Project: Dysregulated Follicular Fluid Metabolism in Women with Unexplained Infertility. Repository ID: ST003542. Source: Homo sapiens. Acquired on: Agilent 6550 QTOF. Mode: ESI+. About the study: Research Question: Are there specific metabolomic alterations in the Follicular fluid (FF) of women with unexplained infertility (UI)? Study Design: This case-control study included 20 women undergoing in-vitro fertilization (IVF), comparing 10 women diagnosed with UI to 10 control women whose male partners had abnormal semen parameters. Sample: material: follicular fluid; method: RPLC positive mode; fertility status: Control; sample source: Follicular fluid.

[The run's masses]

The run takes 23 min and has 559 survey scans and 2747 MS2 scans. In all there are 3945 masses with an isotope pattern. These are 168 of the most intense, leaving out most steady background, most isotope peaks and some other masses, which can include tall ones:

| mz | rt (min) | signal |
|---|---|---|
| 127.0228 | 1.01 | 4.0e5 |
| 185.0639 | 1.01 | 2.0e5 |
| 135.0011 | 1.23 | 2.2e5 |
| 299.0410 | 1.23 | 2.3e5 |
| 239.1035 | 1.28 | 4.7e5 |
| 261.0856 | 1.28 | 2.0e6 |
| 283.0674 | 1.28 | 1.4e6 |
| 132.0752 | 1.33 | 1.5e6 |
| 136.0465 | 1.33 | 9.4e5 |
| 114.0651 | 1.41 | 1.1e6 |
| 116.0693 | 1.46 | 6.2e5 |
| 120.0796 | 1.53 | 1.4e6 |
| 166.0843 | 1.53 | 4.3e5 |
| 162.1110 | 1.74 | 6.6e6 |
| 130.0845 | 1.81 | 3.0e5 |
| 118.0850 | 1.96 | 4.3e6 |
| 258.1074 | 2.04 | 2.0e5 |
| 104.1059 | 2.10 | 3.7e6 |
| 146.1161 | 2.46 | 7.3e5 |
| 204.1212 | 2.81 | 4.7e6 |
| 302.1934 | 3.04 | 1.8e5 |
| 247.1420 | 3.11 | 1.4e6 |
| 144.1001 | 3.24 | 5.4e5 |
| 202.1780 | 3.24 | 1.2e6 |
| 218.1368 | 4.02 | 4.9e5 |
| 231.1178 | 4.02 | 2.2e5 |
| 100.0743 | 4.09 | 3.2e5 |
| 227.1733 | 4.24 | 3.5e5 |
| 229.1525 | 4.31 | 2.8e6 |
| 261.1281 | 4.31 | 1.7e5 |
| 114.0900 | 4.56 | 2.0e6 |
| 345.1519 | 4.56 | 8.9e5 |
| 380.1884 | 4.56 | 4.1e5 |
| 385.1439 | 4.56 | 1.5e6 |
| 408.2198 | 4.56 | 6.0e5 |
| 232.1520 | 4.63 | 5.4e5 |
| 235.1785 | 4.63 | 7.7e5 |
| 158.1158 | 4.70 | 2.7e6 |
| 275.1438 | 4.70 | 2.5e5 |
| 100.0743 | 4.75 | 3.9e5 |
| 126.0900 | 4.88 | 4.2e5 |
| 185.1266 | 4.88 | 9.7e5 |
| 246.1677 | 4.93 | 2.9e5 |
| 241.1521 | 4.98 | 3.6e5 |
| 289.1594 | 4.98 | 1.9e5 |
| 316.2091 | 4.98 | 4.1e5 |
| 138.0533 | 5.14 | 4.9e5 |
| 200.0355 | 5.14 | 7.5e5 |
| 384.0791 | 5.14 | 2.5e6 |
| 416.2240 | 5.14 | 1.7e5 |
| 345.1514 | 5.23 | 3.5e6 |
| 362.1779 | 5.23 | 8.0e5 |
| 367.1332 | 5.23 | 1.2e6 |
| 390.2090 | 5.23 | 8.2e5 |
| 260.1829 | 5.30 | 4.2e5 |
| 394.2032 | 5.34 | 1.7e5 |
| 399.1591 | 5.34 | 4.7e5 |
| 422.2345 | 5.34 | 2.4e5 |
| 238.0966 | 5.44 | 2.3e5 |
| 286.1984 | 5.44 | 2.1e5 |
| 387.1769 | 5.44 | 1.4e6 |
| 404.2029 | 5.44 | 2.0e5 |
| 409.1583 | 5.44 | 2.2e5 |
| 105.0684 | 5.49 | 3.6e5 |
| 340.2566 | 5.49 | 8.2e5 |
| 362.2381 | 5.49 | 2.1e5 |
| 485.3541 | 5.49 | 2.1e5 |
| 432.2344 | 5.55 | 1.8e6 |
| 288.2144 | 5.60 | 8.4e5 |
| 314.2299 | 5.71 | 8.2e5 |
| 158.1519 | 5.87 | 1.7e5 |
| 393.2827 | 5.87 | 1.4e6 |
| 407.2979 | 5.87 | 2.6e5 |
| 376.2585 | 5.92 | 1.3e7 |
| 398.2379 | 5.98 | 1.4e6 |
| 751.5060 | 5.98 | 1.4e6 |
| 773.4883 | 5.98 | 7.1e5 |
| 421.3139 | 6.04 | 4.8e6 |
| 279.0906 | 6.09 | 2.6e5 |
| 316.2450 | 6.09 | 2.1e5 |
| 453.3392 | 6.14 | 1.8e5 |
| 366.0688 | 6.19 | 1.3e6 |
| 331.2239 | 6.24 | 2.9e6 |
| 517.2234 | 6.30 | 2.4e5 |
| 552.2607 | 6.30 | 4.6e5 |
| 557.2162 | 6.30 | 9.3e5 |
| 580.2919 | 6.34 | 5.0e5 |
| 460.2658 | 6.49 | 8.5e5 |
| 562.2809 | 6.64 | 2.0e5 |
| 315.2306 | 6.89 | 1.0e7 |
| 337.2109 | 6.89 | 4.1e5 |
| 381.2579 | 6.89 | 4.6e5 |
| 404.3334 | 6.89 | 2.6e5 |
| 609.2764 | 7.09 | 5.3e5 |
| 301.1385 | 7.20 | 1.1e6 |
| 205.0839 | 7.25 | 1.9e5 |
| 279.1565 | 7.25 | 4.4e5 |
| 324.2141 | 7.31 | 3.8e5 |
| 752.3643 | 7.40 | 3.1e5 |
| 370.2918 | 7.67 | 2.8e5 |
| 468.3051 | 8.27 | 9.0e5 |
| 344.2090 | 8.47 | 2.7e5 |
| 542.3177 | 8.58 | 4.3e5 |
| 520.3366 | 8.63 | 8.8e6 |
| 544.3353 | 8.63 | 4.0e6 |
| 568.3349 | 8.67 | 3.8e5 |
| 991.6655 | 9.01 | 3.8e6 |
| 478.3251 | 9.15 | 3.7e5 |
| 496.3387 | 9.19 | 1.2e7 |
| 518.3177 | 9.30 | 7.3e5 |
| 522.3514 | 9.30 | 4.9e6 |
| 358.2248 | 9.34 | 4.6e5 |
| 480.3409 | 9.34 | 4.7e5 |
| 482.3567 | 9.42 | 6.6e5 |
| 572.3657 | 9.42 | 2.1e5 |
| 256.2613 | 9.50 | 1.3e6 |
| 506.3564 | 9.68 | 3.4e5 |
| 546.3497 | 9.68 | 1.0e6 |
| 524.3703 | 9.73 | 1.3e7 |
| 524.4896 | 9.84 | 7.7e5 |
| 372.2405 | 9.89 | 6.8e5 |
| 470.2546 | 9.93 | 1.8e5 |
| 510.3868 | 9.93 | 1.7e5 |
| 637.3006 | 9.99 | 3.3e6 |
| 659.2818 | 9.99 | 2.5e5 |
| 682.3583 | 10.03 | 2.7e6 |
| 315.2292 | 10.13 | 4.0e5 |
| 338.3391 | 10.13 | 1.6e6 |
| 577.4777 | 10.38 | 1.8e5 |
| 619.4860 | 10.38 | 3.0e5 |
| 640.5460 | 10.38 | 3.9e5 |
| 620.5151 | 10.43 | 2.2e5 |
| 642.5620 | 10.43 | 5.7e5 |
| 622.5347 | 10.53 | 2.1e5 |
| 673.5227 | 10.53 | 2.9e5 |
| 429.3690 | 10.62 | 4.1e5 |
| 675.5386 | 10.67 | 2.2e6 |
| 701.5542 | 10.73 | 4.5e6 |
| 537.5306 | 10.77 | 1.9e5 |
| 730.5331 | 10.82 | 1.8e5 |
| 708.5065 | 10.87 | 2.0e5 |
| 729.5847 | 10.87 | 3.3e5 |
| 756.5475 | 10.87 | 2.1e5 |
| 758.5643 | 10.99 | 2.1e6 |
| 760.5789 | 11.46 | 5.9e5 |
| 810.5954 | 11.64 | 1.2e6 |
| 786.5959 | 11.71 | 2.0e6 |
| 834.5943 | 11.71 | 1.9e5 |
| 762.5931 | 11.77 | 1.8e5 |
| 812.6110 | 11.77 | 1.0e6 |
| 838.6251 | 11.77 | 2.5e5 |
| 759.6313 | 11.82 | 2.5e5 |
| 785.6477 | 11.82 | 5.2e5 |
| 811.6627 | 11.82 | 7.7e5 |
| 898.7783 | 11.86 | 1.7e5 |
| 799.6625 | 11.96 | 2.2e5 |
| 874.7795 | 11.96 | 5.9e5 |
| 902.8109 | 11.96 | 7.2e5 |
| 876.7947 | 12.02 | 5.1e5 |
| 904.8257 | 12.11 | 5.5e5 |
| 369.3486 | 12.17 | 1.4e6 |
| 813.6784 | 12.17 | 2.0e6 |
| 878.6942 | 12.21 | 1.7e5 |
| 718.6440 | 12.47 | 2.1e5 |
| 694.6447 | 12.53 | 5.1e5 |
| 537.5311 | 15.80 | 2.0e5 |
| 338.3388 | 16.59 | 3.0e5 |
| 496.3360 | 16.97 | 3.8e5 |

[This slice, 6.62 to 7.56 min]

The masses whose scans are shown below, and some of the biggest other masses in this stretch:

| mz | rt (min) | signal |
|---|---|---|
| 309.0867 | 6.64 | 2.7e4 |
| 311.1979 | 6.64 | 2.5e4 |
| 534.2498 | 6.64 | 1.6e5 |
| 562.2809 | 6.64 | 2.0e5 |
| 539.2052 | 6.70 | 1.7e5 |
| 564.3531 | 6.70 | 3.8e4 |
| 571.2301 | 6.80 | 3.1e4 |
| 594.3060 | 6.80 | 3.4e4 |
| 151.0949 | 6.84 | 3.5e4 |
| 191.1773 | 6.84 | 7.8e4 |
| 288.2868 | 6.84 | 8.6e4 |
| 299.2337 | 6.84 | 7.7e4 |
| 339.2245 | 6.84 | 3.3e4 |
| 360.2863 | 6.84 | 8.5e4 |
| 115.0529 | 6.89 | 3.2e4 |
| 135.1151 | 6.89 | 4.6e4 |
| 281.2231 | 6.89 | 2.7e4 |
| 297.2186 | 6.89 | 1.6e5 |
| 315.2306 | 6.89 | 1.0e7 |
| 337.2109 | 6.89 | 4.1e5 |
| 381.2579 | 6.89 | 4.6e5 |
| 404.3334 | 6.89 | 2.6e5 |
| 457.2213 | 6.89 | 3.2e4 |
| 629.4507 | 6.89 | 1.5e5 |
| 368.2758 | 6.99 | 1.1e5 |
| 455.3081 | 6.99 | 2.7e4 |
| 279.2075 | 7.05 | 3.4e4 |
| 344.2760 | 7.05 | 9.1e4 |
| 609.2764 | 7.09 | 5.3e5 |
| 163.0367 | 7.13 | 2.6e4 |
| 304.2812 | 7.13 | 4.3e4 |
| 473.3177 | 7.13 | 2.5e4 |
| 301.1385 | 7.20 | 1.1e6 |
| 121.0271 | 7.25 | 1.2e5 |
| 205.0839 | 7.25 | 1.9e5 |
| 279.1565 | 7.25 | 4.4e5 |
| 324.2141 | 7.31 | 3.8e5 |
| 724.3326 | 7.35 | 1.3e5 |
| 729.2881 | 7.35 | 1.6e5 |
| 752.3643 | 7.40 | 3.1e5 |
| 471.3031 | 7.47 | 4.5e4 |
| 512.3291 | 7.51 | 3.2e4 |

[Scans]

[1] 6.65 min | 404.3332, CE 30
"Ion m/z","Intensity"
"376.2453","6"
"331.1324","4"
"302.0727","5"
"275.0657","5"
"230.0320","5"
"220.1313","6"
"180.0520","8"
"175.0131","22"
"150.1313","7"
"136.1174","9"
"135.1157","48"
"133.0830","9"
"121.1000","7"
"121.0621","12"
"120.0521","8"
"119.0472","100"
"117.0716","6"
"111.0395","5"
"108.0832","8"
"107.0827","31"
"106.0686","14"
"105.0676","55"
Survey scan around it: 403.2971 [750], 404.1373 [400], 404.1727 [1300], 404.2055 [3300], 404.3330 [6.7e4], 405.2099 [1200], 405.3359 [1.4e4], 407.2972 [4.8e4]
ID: Ion formula probably C22H46NO5+. This scan alone may not settle the call. (p = 0.72).
Peaks: 135.1157 = C10H15+; 121.1000 = C9H13+; 119.0472 = C8H7O+

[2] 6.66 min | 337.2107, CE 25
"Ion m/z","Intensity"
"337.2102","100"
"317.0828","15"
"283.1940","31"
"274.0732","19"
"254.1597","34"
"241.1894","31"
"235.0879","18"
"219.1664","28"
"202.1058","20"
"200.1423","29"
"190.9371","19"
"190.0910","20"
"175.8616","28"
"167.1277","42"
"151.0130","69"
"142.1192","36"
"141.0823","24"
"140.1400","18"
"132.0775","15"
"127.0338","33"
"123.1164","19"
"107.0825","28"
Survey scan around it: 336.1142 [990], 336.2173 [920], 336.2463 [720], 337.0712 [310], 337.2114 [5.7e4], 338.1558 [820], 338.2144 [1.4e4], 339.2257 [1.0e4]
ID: Composition C21H30NaO2+; not identified further. This ion alone may not settle the call.

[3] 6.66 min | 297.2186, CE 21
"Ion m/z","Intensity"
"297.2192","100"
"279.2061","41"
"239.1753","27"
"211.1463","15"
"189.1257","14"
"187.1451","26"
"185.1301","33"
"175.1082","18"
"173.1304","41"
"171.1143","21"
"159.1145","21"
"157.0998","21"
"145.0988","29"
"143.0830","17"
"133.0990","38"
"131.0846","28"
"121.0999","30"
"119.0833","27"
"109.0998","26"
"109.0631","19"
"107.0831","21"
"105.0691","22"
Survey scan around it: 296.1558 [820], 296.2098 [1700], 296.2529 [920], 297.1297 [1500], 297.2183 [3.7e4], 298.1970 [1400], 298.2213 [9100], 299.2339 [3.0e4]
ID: Composition C21H29O+; not identified further. (p = 1.00).
Peaks: 297.2192 = C21H29O+ (precursor); 279.2061 = C21H27+; 239.1753 = C18H23+; 211.1463 = C16H19+; 189.1257 = C13H17O+; 187.1451 = C14H19+; 185.1301 = C14H17+; 173.1304 = C13H17+; 171.1143 = C13H15+; 159.1145 = C12H15+; 157.0998 = C12H13+; 145.0988 = C11H13+; 143.0830 = C11H11+; 133.0990 = C10H13+; 131.0846 = C10H11+; 121.0999 = C9H13+; 119.0833 = C9H11+; 109.0998 = C8H13+; 109.0631 = C7H9O+; 105.0691 = C8H9+
Structure candidates, most likely first: 16-Dehydropregnenolone, CC(=O)C1=CCC2C3CC=C4CC(O)CCC4(C)C3CCC12C as [M+H-H2O]+ 0.26; C#CC1CCC2(C)C(=CCC3C4CCC(=O)C4(C)CCC32)C1 as [M+H]+ 0.04; CC=C1CCC2C3CC=C4C=CCCC4(C)C3C(=O)CC12C as [M+H]+ 0.03; other 0.67

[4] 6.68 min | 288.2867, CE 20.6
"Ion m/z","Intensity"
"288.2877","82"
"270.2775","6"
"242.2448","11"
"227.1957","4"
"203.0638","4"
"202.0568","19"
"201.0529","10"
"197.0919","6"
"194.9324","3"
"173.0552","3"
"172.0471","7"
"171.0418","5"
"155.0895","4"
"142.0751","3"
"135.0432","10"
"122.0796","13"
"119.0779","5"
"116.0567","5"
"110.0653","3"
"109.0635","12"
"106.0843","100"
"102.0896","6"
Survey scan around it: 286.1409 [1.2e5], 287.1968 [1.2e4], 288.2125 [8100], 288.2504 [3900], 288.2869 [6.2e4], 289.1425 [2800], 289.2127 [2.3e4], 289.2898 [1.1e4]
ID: Ion formula probably C17H38NO2+. (p = 0.87).
Peaks: 288.2877 = C17H38NO2+ (precursor); 270.2775 = C17H36NO+; 242.2448 = C15H32NO+; 106.0843 = C4H12NO2+; 102.0896 = C5H12NO+

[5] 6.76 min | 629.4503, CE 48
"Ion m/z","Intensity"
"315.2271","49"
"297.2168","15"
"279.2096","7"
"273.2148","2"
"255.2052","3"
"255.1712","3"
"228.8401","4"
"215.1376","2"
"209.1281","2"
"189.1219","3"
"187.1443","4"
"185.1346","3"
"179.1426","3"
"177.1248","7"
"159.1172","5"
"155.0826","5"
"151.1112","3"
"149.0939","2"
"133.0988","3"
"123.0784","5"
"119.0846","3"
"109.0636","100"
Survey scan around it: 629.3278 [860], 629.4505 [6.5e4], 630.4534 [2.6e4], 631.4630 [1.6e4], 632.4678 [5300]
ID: Elutes with scan 2, and the two masses fit one molecule, C21H30O2, as [M+Na]+ there and [2M+H]+ here. So this ion is probably C42H61O4+.
Peaks: 315.2271 = C21H31O2+; 297.2168 = C21H29O+; 177.1248 = C12H17O+; 123.0784 = C8H11O+; 109.0636 = C7H9O+

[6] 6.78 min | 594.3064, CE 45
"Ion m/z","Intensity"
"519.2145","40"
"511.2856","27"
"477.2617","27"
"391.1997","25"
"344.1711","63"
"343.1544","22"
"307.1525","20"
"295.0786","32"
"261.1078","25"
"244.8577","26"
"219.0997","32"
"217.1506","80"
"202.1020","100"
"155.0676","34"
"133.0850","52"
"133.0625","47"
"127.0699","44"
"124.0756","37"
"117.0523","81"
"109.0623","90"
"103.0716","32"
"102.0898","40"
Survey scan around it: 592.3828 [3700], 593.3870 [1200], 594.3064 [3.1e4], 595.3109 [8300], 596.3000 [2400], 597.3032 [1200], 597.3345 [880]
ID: Small ions: 133.0850 C6H13O3+, 117.0523 C5H9O3+. No formula scored well. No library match.

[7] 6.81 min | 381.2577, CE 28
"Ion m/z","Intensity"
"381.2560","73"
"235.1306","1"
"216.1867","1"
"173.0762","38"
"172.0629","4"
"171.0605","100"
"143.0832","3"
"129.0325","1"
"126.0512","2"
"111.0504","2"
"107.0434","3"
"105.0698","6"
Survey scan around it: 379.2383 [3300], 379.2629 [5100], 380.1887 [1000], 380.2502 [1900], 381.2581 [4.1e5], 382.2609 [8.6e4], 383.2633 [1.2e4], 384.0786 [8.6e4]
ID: Ion formula probably C20H38NaO5+. (p = 0.67).
Peaks: 381.2560 = C20H38NaO5+ (precursor); 173.0762 = C6H14NaO4+; 171.0605 = C6H12NaO4+

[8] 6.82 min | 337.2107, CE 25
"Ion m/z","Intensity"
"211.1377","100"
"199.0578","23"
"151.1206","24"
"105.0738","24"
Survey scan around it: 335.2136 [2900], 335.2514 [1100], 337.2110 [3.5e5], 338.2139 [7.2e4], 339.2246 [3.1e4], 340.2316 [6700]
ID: Composition C21H30NaO2+; not identified further. This ion alone may not settle the call. Much of the strong signal is not assigned to this ion.

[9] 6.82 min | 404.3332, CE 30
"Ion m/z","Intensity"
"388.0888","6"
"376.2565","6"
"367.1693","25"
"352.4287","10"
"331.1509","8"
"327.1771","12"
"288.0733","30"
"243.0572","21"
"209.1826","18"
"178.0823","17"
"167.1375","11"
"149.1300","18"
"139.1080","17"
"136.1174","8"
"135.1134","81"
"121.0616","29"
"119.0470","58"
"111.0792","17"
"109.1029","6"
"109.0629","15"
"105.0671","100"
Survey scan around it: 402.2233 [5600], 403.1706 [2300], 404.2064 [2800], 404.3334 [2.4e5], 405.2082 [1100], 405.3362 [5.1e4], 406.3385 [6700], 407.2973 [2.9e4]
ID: Ion formula probably C22H46NO5+. This scan alone may not settle the call. Much of the strong signal is not assigned to this ion.

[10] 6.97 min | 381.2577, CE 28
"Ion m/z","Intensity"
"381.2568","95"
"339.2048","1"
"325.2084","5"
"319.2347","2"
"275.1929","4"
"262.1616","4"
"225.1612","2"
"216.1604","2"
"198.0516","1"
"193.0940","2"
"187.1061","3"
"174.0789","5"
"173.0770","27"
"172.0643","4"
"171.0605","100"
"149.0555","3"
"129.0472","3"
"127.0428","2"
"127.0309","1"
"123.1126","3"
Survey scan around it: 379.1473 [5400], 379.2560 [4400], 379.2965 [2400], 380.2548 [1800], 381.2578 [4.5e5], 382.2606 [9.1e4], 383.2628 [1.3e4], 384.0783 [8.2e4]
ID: Ion formula probably C20H38NaO5+. (p = 0.67).
Peaks: 381.2568 = C20H38NaO5+ (precursor); 173.0770 = C6H14NaO4+; 171.0605 = C6H12NaO4+

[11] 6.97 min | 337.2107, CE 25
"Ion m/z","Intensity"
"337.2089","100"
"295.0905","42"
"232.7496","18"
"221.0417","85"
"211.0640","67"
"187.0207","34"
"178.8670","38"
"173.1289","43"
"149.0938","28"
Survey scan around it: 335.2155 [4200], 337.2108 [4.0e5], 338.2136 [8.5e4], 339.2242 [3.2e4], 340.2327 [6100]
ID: Composition C21H30NaO2+; not identified further. This ion alone may not settle the call. Much of the strong signal is not assigned to this ion.

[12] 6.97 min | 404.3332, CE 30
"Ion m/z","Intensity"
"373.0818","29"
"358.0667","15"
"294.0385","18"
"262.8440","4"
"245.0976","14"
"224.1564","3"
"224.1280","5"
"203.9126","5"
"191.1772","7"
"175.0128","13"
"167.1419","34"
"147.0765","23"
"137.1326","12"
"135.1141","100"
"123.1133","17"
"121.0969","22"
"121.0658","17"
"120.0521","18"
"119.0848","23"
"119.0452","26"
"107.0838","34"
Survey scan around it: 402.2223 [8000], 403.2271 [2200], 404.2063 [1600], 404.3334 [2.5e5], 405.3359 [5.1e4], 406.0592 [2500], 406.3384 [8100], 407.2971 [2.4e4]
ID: Ion formula probably C22H46NO5+. This scan alone may not settle the call. Much of the strong signal is not assigned to this ion.

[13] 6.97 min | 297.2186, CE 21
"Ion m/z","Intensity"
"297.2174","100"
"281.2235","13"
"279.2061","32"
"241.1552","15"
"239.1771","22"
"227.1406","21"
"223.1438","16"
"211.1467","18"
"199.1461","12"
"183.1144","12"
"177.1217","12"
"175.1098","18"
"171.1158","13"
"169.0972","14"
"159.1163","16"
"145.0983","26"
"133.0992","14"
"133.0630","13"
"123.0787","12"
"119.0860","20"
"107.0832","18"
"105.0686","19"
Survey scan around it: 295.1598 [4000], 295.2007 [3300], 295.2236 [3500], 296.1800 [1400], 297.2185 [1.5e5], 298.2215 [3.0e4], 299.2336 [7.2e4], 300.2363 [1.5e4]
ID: Ion formula probably C21H29O+. (p = 0.72).
Peaks: 297.2174 = C21H29O+ (precursor); 279.2061 = C21H27+; 241.1552 = C17H21O+; 239.1771 = C18H23+; 227.1406 = C16H19O+; 211.1467 = C16H19+; 199.1461 = C15H19+; 183.1144 = C14H15+; 175.1098 = C12H15O+; 171.1158 = C13H15+; 133.0992 = C10H13+; 133.0630 = C9H9O+; 123.0787 = C8H11O+; 105.0686 = C8H9+

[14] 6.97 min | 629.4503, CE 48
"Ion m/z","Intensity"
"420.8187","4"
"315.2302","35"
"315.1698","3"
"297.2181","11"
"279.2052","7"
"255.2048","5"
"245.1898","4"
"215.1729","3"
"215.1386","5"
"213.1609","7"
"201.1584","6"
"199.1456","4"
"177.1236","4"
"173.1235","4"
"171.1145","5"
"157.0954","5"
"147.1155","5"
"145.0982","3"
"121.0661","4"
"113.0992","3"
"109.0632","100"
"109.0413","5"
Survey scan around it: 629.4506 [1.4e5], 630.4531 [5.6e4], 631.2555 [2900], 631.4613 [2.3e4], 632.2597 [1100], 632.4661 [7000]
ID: This mass peaks at the same time as that of scan 2, and together they fit one molecule, C21H30O2, as [M+Na]+ there and [2M+H]+ here. That would make the ion C42H61O4+.
Peaks: 297.2181 = C21H29O+; 213.1609 = C16H21+; 171.1145 = C13H15+; 147.1155 = C11H15+; 109.0632 = C7H9O+

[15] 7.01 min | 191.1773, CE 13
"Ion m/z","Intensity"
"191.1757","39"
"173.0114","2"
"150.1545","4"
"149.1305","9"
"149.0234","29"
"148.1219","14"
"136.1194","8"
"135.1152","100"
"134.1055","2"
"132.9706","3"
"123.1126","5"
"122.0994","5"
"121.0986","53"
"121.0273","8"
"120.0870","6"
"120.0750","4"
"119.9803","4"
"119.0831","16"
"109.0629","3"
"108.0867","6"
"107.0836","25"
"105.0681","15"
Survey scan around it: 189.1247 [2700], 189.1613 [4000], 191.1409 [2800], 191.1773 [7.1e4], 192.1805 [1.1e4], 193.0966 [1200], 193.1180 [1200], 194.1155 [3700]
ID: Composition C14H23+; not identified further. This scan alone may not settle the call. (p = 0.98).
Peaks: 191.1757 = C14H23+ (precursor); 149.1305 = C11H17+; 148.1219 = C11H16+•; 135.1152 = C10H15+; 107.0836 = C8H11+; 105.0681 = C8H9+
Structure candidates for C14H24O [M+H-H2O]+, most likely first: CC(C)=CC1(O)C2(C)CCC(C2)C1(C)C 0.08; 2-methyl-4-(2,6,6-trimethylcyclohexen-1-yl)but-3-en-2-ol, CC1=C(C=CC(C)(C)O)C(C)(C)CCC1 0.04; 1,2,3,3,5,6-hexamethylbicyclo[2.2.2]oct-5-en-2-ol, CC1=C(C)C2(C)CCC1C(C)(C)C2(C)O 0.03; other 0.85

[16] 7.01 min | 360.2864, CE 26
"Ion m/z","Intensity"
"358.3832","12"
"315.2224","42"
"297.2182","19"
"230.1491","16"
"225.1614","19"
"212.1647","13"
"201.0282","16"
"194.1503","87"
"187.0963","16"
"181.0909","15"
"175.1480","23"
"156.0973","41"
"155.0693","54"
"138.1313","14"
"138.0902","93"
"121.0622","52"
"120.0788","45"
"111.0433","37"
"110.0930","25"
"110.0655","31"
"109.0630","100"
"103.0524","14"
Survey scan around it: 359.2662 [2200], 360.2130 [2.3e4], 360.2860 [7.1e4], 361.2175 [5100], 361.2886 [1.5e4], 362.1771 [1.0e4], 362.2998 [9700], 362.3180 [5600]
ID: Ion formula probably C23H38NO2+. Much of the strong signal is not assigned to this ion.

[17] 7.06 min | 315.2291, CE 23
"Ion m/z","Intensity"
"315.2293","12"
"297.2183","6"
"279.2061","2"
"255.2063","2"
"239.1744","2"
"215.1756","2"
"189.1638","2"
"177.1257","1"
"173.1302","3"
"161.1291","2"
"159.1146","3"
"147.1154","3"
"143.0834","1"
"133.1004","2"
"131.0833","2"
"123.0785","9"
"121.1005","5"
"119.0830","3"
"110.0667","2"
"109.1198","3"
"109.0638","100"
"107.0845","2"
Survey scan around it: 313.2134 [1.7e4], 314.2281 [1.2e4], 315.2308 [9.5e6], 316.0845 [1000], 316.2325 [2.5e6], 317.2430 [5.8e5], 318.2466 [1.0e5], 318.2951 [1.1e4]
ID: This mass peaks at the same time as that of scan 2, and the two masses fit one molecule, C21H30O2, as [M+Na]+ there and [M+H]+ here. Tentatively progesterone, CC(=O)C1CCC2C3CCC4=CC(=O)CCC4(C)C3CCC12C (C21H30O2, [M+H]+). (p = 0.59). Class: Steroids and steroid derivatives.
Peaks: 315.2293 = C21H31O2+ (precursor); 297.2183 = C21H29O+; 123.0785 = C8H11O+; 121.1005 = C9H13+; 109.0638 = C7H9O+
Structure candidates for C21H30O2 [M+H]+, most likely first: progesterone, CC(=O)C1CCC2C3CCC4=CC(=O)CCC4(C)C3CCC12C 0.59; C=C1CCC(O)CC1=CC=C1CCCC2(C)C(C(C)=O)CCC12 0.08; CC(=O)C1CCC2C1CCC1(C)C2CCC2=CC(=O)CCC21C 0.07; CC(C)C12CCC3C(CCC4=CC(=O)CCC43C)C1CCC2=O 0.04; other 0.22

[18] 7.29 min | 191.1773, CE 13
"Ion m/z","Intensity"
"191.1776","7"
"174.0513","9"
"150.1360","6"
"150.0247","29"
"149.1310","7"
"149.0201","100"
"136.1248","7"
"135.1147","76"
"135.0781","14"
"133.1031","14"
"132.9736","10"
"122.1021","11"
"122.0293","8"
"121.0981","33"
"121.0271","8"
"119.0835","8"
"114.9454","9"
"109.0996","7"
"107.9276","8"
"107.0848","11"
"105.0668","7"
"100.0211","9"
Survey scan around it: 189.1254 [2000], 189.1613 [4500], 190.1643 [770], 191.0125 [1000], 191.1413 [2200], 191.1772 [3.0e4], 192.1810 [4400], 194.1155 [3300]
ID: Composition C14H23+; not identified further. This scan alone may not settle the call. Much of the strong signal is not assigned to this ion.

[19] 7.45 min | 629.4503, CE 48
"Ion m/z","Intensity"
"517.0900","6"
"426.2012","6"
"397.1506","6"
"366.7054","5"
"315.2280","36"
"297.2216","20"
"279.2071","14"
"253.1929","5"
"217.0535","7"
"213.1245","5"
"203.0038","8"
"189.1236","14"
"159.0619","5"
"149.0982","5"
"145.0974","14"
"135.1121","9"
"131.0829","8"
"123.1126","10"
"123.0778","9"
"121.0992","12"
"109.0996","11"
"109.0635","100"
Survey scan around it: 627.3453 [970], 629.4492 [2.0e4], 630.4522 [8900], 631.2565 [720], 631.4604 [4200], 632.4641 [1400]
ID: This mass peaks at the same time as that of scan 17, and the two masses fit one molecule, C21H30O2, as [M+H]+ there and [2M+H]+ here. That would make the ion C42H61O4+.
Peaks: 315.2280 = C21H31O2+; 279.2071 = C21H27+; 253.1929 = C19H25+; 213.1245 = C15H17O+; 121.0992 = C9H13+; 109.0996 = C8H13+; 109.0635 = C7H9O+

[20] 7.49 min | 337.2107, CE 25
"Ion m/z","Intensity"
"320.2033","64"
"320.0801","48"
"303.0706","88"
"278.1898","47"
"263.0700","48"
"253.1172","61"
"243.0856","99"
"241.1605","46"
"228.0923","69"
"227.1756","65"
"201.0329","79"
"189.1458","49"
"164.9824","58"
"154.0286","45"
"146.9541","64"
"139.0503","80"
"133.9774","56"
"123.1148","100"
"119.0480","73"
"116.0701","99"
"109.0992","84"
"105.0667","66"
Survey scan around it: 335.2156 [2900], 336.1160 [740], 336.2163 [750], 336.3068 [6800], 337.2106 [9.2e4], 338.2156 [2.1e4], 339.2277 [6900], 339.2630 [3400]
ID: This mass peaks at the same time as that of scan 17, and the two masses fit one molecule, C21H30O2, as [M+H]+ there and [M+Na]+ here. That would make the ion C21H30NaO2+.

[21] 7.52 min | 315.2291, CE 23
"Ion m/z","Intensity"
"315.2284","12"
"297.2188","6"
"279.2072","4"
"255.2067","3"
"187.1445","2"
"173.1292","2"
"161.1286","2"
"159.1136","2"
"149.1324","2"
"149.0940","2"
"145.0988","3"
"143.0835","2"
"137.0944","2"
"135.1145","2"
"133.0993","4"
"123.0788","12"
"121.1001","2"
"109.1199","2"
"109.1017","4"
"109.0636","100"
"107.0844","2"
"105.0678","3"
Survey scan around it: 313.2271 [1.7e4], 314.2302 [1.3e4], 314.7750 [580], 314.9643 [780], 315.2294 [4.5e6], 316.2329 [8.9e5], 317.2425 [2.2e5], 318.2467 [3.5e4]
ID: This mass peaks at the same time as that of scan 2, and the two masses fit one molecule, C21H30O2, as [M+Na]+ there and [M+H]+ here. Tentatively progesterone, CC(=O)C1CCC2C3CCC4=CC(=O)CCC4(C)C3CCC12C (C21H30O2, [M+H]+). (p = 0.58). Class: Steroids and steroid derivatives.
Peaks: 315.2284 = C21H31O2+ (precursor); 297.2188 = C21H29O+; 279.2072 = C21H27+; 123.0788 = C8H11O+; 109.0636 = C7H9O+
Structure candidates for C21H30O2 [M+H]+, most likely first: progesterone, CC(=O)C1CCC2C3CCC4=CC(=O)CCC4(C)C3CCC12C 0.58; C=C1CCC(O)CC1=CC=C1CCCC2(C)C(C(C)=O)CCC12 0.08; CC(=O)C1CCC2C1CCC1(C)C2CCC2=CC(=O)CCC21C 0.07; CC(C)C12CCC3C(CCC4=CC(=O)CCC43C)C1CCC2=O 0.04; other 0.23

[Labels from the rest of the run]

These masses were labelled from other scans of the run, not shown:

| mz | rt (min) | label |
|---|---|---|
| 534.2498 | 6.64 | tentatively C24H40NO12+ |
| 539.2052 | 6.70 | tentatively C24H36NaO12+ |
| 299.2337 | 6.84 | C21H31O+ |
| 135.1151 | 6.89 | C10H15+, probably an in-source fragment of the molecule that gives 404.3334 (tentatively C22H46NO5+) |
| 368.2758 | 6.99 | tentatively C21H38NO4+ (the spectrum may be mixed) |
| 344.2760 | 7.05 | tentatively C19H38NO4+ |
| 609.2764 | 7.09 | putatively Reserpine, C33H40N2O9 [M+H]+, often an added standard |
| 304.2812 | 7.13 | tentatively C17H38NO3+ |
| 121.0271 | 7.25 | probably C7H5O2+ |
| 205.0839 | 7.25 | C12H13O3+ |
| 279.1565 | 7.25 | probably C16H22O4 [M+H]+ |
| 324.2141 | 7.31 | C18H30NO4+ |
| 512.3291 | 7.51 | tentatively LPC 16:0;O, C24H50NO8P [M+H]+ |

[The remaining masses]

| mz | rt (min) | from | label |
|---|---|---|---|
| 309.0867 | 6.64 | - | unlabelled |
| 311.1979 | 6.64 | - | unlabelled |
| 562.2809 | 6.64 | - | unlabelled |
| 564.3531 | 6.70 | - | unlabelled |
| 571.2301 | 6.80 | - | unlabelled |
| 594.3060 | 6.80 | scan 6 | unlabelled |
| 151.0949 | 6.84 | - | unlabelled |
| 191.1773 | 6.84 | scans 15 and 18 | probably C14H23+ |
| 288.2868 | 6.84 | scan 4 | tentatively C17H38NO2+ |
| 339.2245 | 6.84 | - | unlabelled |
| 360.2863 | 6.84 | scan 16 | tentatively C23H38NO2+ (the spectrum may be mixed) |
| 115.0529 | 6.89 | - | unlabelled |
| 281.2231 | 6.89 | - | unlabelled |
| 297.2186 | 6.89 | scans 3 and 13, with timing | C21H29O+, probably an in-source fragment of the molecule that gives 360.2863 (tentatively C23H38NO2+) |
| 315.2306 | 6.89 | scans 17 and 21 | tentatively progesterone, C21H30O2 [M+H]+ |
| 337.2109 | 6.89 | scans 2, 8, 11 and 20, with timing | probably [M+Na]+ of the molecule that gives 315.2306 (tentatively progesterone) |
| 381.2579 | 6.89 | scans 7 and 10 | tentatively C20H38NaO5+ |
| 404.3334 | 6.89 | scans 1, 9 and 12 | tentatively C22H46NO5+ |
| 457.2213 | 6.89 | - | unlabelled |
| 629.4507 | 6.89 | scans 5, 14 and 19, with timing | probably [2M+H]+ of the molecule that gives 315.2306 (tentatively progesterone) |
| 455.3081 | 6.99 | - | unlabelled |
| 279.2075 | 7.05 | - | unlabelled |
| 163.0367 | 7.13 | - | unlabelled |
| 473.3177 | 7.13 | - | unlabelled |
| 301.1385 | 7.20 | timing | probably [M+Na]+ of the molecule that gives 279.1565 (C16H22O4) |
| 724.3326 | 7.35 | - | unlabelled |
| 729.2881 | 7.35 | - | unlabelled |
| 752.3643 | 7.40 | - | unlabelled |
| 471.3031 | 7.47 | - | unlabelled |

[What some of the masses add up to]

- At 6.89 min, 3 masses probably come from one molecule, tentatively progesterone (C21H30O2): 315.2306 [M+H]+, 337.2109 [M+Na]+ and 629.4507 [2M+H]+.
- At 7.25 min, 2 masses probably come from one molecule, C16H22O4: 279.1565 [M+H]+ and 301.1385 [M+Na]+.